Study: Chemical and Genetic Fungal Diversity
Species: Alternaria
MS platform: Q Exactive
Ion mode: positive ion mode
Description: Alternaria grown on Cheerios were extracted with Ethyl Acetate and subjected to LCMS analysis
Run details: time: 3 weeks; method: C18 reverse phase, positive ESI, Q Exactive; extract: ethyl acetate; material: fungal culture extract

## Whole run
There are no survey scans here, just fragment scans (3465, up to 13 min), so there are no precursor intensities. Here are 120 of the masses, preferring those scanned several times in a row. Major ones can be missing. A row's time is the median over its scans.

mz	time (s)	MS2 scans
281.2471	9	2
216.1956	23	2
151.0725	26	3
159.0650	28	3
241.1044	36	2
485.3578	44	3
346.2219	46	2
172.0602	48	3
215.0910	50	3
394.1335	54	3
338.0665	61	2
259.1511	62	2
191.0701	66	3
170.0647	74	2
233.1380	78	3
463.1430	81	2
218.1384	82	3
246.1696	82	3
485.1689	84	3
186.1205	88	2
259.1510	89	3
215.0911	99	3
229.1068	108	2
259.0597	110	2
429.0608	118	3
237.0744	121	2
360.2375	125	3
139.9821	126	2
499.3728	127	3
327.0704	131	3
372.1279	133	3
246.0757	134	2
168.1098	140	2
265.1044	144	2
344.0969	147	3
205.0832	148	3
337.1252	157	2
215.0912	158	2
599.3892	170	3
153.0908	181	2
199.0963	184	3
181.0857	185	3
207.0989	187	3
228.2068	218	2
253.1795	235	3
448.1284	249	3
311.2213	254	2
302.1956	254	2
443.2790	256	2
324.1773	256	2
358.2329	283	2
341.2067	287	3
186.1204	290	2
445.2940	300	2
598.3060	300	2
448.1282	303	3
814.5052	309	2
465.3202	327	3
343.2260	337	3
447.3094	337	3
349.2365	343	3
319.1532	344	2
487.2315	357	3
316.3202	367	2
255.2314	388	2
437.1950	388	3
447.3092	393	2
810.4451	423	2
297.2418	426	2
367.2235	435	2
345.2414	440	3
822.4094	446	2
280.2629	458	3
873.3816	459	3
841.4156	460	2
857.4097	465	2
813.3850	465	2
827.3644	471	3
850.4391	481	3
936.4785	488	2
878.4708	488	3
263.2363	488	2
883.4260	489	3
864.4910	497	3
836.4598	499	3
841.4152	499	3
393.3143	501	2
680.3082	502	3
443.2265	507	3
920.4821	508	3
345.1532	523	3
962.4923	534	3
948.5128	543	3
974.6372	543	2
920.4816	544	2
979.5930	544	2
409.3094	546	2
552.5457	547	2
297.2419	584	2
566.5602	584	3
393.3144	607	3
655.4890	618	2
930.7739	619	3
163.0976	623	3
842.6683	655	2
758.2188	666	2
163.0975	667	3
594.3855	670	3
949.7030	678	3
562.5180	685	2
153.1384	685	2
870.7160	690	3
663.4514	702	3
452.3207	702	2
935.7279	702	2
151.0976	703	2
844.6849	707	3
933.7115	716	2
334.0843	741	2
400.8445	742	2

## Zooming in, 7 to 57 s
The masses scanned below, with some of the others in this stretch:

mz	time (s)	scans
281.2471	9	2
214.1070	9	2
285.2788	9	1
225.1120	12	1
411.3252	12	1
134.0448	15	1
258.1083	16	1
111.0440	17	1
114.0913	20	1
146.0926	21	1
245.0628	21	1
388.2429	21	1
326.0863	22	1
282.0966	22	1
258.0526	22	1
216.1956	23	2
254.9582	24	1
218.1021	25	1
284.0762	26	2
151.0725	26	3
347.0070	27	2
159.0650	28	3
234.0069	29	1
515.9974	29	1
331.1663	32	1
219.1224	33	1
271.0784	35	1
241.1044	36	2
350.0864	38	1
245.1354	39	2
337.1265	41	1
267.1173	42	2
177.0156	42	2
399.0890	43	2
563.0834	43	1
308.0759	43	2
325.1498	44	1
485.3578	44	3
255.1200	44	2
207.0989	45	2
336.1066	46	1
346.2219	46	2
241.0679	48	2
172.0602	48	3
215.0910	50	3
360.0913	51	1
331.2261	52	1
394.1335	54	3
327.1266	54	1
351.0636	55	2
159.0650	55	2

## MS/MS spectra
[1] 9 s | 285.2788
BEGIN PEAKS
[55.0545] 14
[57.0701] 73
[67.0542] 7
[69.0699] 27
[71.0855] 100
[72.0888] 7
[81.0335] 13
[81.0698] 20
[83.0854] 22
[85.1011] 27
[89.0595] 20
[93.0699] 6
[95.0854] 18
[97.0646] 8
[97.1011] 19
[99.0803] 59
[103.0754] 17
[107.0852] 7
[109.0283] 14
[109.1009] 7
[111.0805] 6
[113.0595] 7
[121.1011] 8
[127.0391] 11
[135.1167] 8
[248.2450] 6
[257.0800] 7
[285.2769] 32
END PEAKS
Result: Composition C18H37O2+; not identified further.
Peak assignments:
55.0545 C4H7+
57.0701 C4H9+
67.0542 C5H7+
69.0699 C5H9+
71.0855 C5H11+
81.0698 C6H9+
83.0854 C6H11+
85.1011 C6H13+
93.0699 C7H9+
95.0854 C7H11+
97.0646 C6H9O+
97.1011 C7H13+ loss of C11H24O2
99.0803 C6H11O+ loss of C12H26O
103.0754 C5H11O2+ loss of C13H26
107.0852 C8H11+
109.1009 C8H13+
111.0805 C7H11O+
135.1167 C10H15+
285.2769 C18H37O2+ precursor

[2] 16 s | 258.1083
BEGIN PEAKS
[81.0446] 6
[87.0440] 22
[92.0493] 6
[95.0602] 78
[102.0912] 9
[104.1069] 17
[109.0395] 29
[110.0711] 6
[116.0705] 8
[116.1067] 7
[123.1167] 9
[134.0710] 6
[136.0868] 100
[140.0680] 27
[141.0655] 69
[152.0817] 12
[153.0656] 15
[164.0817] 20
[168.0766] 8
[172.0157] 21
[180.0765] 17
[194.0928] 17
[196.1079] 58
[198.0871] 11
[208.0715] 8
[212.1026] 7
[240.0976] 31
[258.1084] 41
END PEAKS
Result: Likely formula C10H15N3O5 ([M+H]+, ion C10H16N3O5+).
Peak assignments:
81.0446 C4H5N2+ loss of C6H11NO5
87.0440 C4H7O2+ loss of C6H9N3O3
92.0493 C6H6N+ loss of C4H10N2O5
95.0602 C5H7N2+ loss of C5H9NO5
102.0912 C5H12NO+ loss of C5H4N2O4
109.0395 C5H5N2O+ loss of C5H11NO4
110.0711 C5H8N3+ loss of C5H8O5
116.0705 C5H10NO2+ loss of C5H6N2O3
116.1067 C6H14NO+ loss of C4H2N2O4
123.1167 C9H15+ loss of CHN3O5
134.0710 C7H8N3+ loss of C3H8O5
136.0868 C7H10N3+ loss of C3H6O5
141.0655 C6H9N2O2+ loss of C4H7NO3
152.0817 C7H10N3O+ loss of C3H6O4
153.0656 C7H9N2O2+ loss of C3H7NO3
164.0817 C8H10N3O+ loss of C2H6O4
168.0766 C7H10N3O2+ loss of C3H6O3
180.0765 C8H10N3O2+ loss of C2H6O3
194.0928 C9H12N3O2+ loss of CH2O2 + H2O
196.1079 C9H14N3O2+ loss of CH2O3
198.0871 C8H12N3O3+ loss of C2H4O2
208.0715 C9H10N3O3+
212.1026 C9H14N3O3+ loss of CH2O2
240.0976 C10H14N3O4+ loss of H2O
258.1084 C10H16N3O5+ precursor

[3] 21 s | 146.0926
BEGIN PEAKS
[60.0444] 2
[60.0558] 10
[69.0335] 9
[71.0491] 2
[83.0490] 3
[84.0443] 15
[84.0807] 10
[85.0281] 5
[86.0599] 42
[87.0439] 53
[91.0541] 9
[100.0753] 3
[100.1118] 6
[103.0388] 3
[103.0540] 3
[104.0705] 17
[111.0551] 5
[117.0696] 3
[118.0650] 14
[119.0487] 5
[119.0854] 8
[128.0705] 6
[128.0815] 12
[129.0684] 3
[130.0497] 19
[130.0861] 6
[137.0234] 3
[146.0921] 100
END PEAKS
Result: Likely formula C5H11N3O2 ([M+H]+, ion C5H12N3O2+).
Peak assignments:
60.0444 C2H6NO+ loss of C3H6N2O
69.0335 C4H5O+ loss of CH7N3O
71.0491 C4H7O+ loss of CH5N3O
84.0443 C4H6NO+ loss of CH6N2O
85.0281 C4H5O2+ loss of CH7N3
86.0599 C4H8NO+ loss of CH4N2O
87.0439 C4H7O2+ loss of CH5N3
104.0705 C4H10NO2+ loss of CH2N2
111.0551 C5H7N2O+ loss of H2O + NH3
128.0815 C5H10N3O+ loss of H2O
146.0921 C5H12N3O2+ precursor
Candidates for C5H11N3O2 [M+H]+, with the chance of each:
4-guanidinobutanoic acid, NC(N)=NCCCC(=O)O (0.17)
4-(hydrazinylmethylideneamino)butanoic acid, NN=CNCCCC(=O)O (0.14)
other (0.69)

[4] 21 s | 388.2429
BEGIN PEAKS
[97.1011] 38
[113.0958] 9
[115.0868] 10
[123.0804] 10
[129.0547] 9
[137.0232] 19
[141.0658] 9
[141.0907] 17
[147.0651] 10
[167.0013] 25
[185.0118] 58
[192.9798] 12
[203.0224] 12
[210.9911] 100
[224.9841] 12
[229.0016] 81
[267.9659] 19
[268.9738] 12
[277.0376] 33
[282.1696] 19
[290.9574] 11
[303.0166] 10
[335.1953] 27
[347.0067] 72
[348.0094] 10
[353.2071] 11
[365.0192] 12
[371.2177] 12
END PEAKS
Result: Ion formula probably C18H34N3O6+. A better scan would help confirm this. Some main peaks are unassigned, so the spectrum may be mixed.

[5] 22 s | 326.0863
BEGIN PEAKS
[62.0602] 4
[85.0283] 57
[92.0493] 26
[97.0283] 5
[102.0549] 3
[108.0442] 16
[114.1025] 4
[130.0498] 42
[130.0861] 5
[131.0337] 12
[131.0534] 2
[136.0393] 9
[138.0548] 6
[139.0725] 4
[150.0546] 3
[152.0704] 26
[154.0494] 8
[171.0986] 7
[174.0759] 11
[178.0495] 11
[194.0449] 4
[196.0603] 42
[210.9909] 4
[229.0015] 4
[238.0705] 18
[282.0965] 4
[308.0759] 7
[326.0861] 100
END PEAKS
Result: Ion formula probably C14H16NO8+.
Peak assignments:
62.0602 C2H8NO+
85.0283 C4H5O2+
92.0493 C6H6N+
97.0283 C5H5O2+
102.0549 C4H8NO2+
108.0442 C6H6NO+
130.0498 C5H8NO3+ loss of C9H8O5
130.0861 C6H12NO2+ loss of C8H4O6
131.0337 C5H7O4+ loss of C9H9NO4
136.0393 C7H6NO2+ loss of C7H10O6
138.0548 C7H8NO2+ loss of C7H8O6
150.0546 C8H8NO2+ loss of C6H8O6
152.0704 C8H10NO2+ loss of C6H6O6
154.0494 C7H8NO3+ loss of C7H8O5
174.0759 C7H12NO4+ loss of C7H4O4
178.0495 C9H8NO3+ loss of C5H8O5
194.0449 C9H8NO4+ loss of C5H8O4
196.0603 C9H10NO4+ loss of C5H6O4
238.0705 C11H12NO5+ loss of C3H4O3
282.0965 C13H16NO6+ loss of CO2
308.0759 C14H14NO7+ loss of H2O
326.0861 C14H16NO8+ precursor

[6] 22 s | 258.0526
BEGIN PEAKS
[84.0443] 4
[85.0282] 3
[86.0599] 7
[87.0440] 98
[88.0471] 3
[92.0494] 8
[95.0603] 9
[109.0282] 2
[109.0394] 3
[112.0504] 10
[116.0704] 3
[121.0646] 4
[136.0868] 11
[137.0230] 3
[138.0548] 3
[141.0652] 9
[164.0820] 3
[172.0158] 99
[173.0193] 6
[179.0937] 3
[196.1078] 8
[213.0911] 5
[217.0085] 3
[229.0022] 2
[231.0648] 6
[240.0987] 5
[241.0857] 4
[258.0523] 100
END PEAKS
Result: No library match. Candidate ion formulas, none certain: C10H13NO5P+, score 0.15. Fragments with one fitting formula: 141.0652 C6H9N2O2+, 136.0868 C7H10N3+, 112.0504 C4H6N3O+, 95.0603 C5H7N2+, 92.0494 C6H6N+, 87.0440 C4H7O2+, 86.0599 C4H8NO+.

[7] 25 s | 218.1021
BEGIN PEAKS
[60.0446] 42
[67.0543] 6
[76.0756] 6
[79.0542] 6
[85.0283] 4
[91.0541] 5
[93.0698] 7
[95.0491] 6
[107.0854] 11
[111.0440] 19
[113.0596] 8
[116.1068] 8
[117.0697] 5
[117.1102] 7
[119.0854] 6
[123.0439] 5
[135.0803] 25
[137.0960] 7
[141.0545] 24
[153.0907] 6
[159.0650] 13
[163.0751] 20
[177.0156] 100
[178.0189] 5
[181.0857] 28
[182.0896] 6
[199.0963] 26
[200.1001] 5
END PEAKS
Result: Composition C9H16NO5+; not identified further. A better scan would help confirm this.

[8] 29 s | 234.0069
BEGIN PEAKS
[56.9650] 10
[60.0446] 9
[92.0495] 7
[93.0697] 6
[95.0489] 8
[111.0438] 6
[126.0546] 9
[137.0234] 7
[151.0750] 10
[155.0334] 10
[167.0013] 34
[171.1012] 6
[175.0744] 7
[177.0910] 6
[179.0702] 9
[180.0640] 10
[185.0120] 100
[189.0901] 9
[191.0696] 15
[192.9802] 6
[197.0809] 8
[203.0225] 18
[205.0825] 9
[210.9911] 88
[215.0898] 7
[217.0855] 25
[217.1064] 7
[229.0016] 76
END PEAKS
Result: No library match. No formula scored well. Fragments with one fitting formula: 126.0546 C6H8NO2+, 111.0438 C6H7O2+, 95.0489 C6H7O+, 92.0495 C6H6N+, 60.0446 C2H6NO+.

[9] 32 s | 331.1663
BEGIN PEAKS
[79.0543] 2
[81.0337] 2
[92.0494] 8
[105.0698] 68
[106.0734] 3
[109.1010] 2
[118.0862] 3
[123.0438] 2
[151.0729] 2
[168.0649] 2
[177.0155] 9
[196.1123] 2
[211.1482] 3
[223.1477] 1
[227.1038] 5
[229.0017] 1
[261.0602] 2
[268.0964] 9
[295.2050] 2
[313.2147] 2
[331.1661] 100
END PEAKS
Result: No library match. No formula scored well. Fragments with one fitting formula: 105.0698 C8H9+, 92.0494 C6H6N+.

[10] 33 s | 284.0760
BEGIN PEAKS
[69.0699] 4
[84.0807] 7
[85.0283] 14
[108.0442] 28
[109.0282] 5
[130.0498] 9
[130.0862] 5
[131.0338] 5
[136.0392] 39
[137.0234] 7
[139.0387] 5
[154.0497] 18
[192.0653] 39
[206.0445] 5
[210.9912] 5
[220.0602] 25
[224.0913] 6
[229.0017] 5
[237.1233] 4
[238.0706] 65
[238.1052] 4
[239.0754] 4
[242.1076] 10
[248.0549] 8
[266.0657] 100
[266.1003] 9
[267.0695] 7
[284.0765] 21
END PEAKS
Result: Likely formula C12H13NO7 ([M+H]+, ion C12H14NO7+).
Peak assignments:
84.0807 C5H10N+ loss of C7H4O7
85.0283 C4H5O2+ loss of C8H9NO5
108.0442 C6H6NO+ loss of C6H8O6
109.0282 C6H5O2+ loss of C6H9NO5
130.0498 C5H8NO3+ loss of C7H6O4
131.0338 C5H7O4+ loss of C7H7NO3
136.0392 C7H6NO2+ loss of C5H8O5
137.0234 C7H5O3+ loss of C5H9NO4
139.0387 C7H7O3+ loss of C5H7NO4
154.0497 C7H8NO3+ loss of C5H6O4
192.0653 C10H10NO3+ loss of C2H4O4
206.0445 C10H8NO4+ loss of C2H6O3
220.0602 C11H10NO4+ loss of CH2O2 + H2O
238.0706 C11H12NO5+ loss of CH2O2
248.0549 C12H10NO5+ loss of 2 H2O
266.0657 C12H12NO6+ loss of H2O
284.0765 C12H14NO7+ precursor

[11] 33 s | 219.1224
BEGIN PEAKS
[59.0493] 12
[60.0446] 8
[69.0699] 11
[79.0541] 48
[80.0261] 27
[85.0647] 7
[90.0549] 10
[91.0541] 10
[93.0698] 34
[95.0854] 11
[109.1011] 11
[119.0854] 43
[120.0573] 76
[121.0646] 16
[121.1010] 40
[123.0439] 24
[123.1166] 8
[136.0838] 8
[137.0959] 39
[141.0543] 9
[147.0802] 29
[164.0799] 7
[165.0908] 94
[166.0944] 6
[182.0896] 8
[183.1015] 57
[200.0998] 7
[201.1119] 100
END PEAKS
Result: Likely formula C10H18O5 ([M+H]+, ion C10H19O5+).
Peak assignments:
59.0493 C3H7O+ loss of C7H12O4
69.0699 C5H9+ loss of C5H10O5
79.0541 C6H7+
80.0261 C5H4O+•
85.0647 C5H9O+ loss of C5H10O4
91.0541 C7H7+
93.0698 C7H9+
95.0854 C7H11+ loss of C3H8O5
109.1011 C8H13+ loss of C2H6O5
119.0854 C9H11+
120.0573 C8H8O+•
121.0646 C8H9O+
123.0439 C7H7O2+
123.1166 C9H15+ loss of CH4O5
137.0959 C9H13O+
141.0543 C7H9O3+
147.0802 C10H11O+
165.0908 C10H13O2+ loss of 3 H2O
183.1015 C10H15O3+ loss of 2 H2O
201.1119 C10H17O4+ loss of H2O

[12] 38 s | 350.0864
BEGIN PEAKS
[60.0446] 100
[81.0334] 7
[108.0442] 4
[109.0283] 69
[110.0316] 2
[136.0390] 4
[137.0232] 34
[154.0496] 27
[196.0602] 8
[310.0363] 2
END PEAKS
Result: Ion formula probably C16H16NO8+.
Peak assignments:
60.0446 C2H6NO+
81.0334 C5H5O+
109.0283 C6H5O2+
137.0232 C7H5O3+
154.0496 C7H8NO3+ loss of C9H8O5
196.0602 C9H10NO4+ loss of C7H6O4

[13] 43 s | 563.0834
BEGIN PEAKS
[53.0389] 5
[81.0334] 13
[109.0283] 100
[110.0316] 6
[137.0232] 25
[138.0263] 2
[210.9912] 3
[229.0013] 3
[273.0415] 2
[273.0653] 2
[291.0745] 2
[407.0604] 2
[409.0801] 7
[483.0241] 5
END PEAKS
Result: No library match. No formula scored well. Fragments with one fitting formula: 109.0283 C6H5O2+, 81.0334 C5H5O+.

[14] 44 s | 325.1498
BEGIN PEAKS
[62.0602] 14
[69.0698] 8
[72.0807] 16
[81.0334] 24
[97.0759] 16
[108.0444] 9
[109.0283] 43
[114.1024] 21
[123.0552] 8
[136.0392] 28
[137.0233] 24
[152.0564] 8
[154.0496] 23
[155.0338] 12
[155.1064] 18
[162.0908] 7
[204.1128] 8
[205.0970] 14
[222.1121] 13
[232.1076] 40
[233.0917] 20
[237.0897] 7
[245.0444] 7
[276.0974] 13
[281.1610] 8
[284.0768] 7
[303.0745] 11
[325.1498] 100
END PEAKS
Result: Ion formula probably C14H21N4O5+.
Peak assignments:
62.0602 C2H8NO+
69.0698 C5H9+
72.0807 C4H10N+
81.0334 C5H5O+
97.0759 C5H9N2+
108.0444 C6H6NO+
109.0283 C6H5O2+
114.1024 C5H12N3+
123.0552 C6H7N2O+
136.0392 C7H6NO2+ loss of C7H15N3O3
137.0233 C7H5O3+ loss of C7H16N4O2
154.0496 C7H8NO3+ loss of C7H13N3O2
155.0338 C7H7O4+ loss of C7H14N4O
155.1064 C9H15O2+ loss of C5H6N4O3
162.0908 C10H12NO+ loss of C4H9N3O4
204.1128 C11H14N3O+ loss of C3H7NO4
205.0970 C11H13N2O2+ loss of C3H8N2O3
222.1121 C12H16NO3+ loss of C2H5N3O2
232.1076 C12H14N3O2+ loss of C2H7NO3
233.0917 C12H13N2O3+ loss of C2H8N2O2
237.0897 C14H11N3O+•
276.0974 C13H14N3O4+
281.1610 C13H21N4O3+ loss of CO2
325.1498 C14H21N4O5+ precursor

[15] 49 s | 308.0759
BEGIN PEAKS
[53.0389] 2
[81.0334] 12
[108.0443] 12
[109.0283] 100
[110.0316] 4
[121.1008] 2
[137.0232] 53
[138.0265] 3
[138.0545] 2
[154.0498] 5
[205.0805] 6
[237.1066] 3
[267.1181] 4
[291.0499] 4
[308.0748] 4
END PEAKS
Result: Composition C14H14NO7+; not identified further.
Peak assignments:
81.0334 C5H5O+
108.0443 C6H6NO+
109.0283 C6H5O2+ loss of C8H9NO5
137.0232 C7H5O3+ loss of C7H9NO4
154.0498 C7H8NO3+ loss of C7H6O4
308.0748 C14H14NO7+ precursor

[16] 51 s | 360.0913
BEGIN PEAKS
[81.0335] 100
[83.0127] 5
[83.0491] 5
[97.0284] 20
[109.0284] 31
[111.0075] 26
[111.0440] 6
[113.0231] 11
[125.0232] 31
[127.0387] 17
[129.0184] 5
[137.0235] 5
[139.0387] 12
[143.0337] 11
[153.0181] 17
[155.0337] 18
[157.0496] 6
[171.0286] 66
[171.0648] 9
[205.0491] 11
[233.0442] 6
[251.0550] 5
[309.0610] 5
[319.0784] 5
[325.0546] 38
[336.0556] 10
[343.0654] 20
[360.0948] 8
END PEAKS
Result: Ion formula probably C14H18NO10+.
Peak assignments:
81.0335 C5H5O+
83.0127 C4H3O2+
83.0491 C5H7O+
97.0284 C5H5O2+
109.0284 C6H5O2+
111.0075 C5H3O3+
111.0440 C6H7O2+
113.0231 C5H5O3+
125.0232 C6H5O3+
127.0387 C6H7O3+
129.0184 C5H5O4+
137.0235 C7H5O3+
139.0387 C7H7O3+
143.0337 C6H7O4+
153.0181 C7H5O4+
155.0337 C7H7O4+
157.0496 C7H9O4+
171.0286 C7H7O5+ loss of C7H11NO5
171.0648 C8H11O4+ loss of C6H7NO6
205.0491 C11H9O4+ loss of C3H9NO6
233.0442 C12H9O5+
251.0550 C12H11O6+ loss of C2H7NO4
325.0546 C14H13O9+ loss of H2O + NH3
343.0654 C14H15O10+ loss of NH3
360.0948 C14H18NO10+ precursor

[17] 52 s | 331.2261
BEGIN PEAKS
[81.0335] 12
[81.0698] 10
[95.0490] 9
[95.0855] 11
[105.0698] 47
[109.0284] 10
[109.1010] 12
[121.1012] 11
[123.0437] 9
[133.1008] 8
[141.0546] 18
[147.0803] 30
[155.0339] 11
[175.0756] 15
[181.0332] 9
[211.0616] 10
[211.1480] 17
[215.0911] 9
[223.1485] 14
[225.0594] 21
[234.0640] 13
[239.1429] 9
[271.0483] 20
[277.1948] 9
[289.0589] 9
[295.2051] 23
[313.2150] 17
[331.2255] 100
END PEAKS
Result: Composition C21H31O3+; not identified further.
Peak assignments:
81.0335 C5H5O+
81.0698 C6H9+
95.0490 C6H7O+
95.0855 C7H11+
105.0698 C8H9+
109.0284 C6H5O2+
109.1010 C8H13+
123.0437 C7H7O2+
133.1008 C10H13+ loss of C11H18O3
141.0546 C7H9O3+ loss of C14H22
147.0803 C10H11O+ loss of C11H20O2
175.0756 C11H11O2+ loss of C10H20O
211.1480 C16H19+ loss of C5H12O3
277.1948 C21H25+ loss of 3 H2O
295.2051 C21H27O+ loss of 2 H2O
313.2150 C21H29O2+ loss of H2O
331.2255 C21H31O3+ precursor

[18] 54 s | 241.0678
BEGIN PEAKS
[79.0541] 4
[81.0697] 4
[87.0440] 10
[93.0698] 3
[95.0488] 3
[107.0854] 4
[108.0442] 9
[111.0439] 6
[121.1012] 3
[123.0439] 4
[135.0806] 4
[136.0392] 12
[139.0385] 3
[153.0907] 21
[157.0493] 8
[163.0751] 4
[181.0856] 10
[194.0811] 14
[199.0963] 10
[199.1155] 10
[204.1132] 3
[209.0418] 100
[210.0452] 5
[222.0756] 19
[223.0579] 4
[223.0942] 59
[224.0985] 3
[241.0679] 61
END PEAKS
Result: Likely formula C9H14O6 ([M+Na]+, ion C9H14NaO6+).
Peak assignments:
87.0440 C4H7O2+ loss of C5H7NaO4
111.0439 C6H7O2+ loss of C3H7NaO4
157.0493 C7H9O4+ loss of C2H5NaO2
209.0418 C8H10NaO5+ loss of CH4O
223.0579 C9H12NaO5+ loss of H2O
241.0679 C9H14NaO6+ precursor

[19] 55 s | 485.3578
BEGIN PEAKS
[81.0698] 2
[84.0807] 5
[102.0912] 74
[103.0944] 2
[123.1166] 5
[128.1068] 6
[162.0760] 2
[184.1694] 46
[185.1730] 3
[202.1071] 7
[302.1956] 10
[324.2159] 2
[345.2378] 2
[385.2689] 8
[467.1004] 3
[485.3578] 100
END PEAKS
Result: Likely formula C26H48N2O6 ([M+H]+, ion C26H49N2O6+). Class: Piperidines.
Peak assignments:
84.0807 C5H10N+
102.0912 C5H12NO+
123.1166 C9H15+
128.1068 C7H14NO+
184.1694 C11H22NO+
202.1071 C9H16NO4+
302.1956 C15H28NO5+ loss of C11H21NO
385.2689 C20H37N2O5+ loss of C6H12O
485.3578 C26H49N2O6+ precursor
Candidates for C26H48N2O6 [M+H]+, with the chance of each:
CC1(C)CC(OC(=O)CCC(=O)OC2CC(C)(C)N(CCO)C(C)(C)C2)CC(C)(C)N1CCO (0.49)
CCON1C(C)(C)CC(OC(=O)CCC(=O)OC2CC(C)(C)N(OCC)C(C)(C)C2)CC1(C)C (0.05)
other (0.46)

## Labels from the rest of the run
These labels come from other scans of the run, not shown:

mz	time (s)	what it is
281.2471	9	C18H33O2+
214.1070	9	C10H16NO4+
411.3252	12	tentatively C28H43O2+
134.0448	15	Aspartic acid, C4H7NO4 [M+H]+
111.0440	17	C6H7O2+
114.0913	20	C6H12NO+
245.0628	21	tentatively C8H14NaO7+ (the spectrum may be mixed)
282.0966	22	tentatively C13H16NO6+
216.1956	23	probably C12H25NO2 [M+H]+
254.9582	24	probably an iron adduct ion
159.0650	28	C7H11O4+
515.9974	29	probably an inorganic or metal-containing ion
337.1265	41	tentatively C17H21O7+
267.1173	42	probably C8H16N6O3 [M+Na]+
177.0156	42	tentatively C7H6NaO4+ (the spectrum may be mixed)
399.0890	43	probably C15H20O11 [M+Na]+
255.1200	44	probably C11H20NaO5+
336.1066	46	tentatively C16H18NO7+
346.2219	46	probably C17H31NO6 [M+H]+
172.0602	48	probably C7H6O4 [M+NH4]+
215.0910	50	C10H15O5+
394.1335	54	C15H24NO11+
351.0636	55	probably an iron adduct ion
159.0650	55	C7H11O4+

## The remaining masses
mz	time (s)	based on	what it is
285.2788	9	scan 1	C18H37O2+
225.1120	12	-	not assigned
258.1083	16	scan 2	probably C10H15N3O5 [M+H]+
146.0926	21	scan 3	probably C5H11N3O2 [M+H]+
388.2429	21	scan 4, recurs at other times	tentatively C18H34N3O6+ (the spectrum may be mixed) (perhaps background, or a peak's tail)
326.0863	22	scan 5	tentatively C14H16NO8+
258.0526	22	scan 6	not assigned
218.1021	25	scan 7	probably C9H16NO5+
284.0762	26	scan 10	probably C12H13NO7 [M+H]+
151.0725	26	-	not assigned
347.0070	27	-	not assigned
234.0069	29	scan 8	not assigned
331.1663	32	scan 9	not assigned
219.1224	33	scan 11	probably C10H18O5 [M+H]+
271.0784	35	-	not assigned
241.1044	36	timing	probably [M+Na]+ of the molecule that gives 219.1224 (C10H18O5)
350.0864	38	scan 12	tentatively C16H16NO8+
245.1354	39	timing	probably [M+H]+ of the molecule that gives 267.1173 (C8H16N6O3)
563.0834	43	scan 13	not assigned
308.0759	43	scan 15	C14H14NO7+
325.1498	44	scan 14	tentatively C14H21N4O5+
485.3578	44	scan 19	probably C26H48N2O6 [M+H]+
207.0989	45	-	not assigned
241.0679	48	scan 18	probably C9H14O6 [M+Na]+
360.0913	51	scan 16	tentatively C14H18NO10+
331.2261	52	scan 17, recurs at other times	C21H31O3+ (perhaps background, or a peak's tail)
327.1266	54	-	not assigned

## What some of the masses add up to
- At 33 s, 2 masses probably come from one molecule, C10H18O5: 219.1224 [M+H]+ and 241.1044 [M+Na]+.
- At 42 s, 2 masses probably come from one molecule, C8H16N6O3: 267.1173 [M+Na]+ and 245.1354 [M+H]+.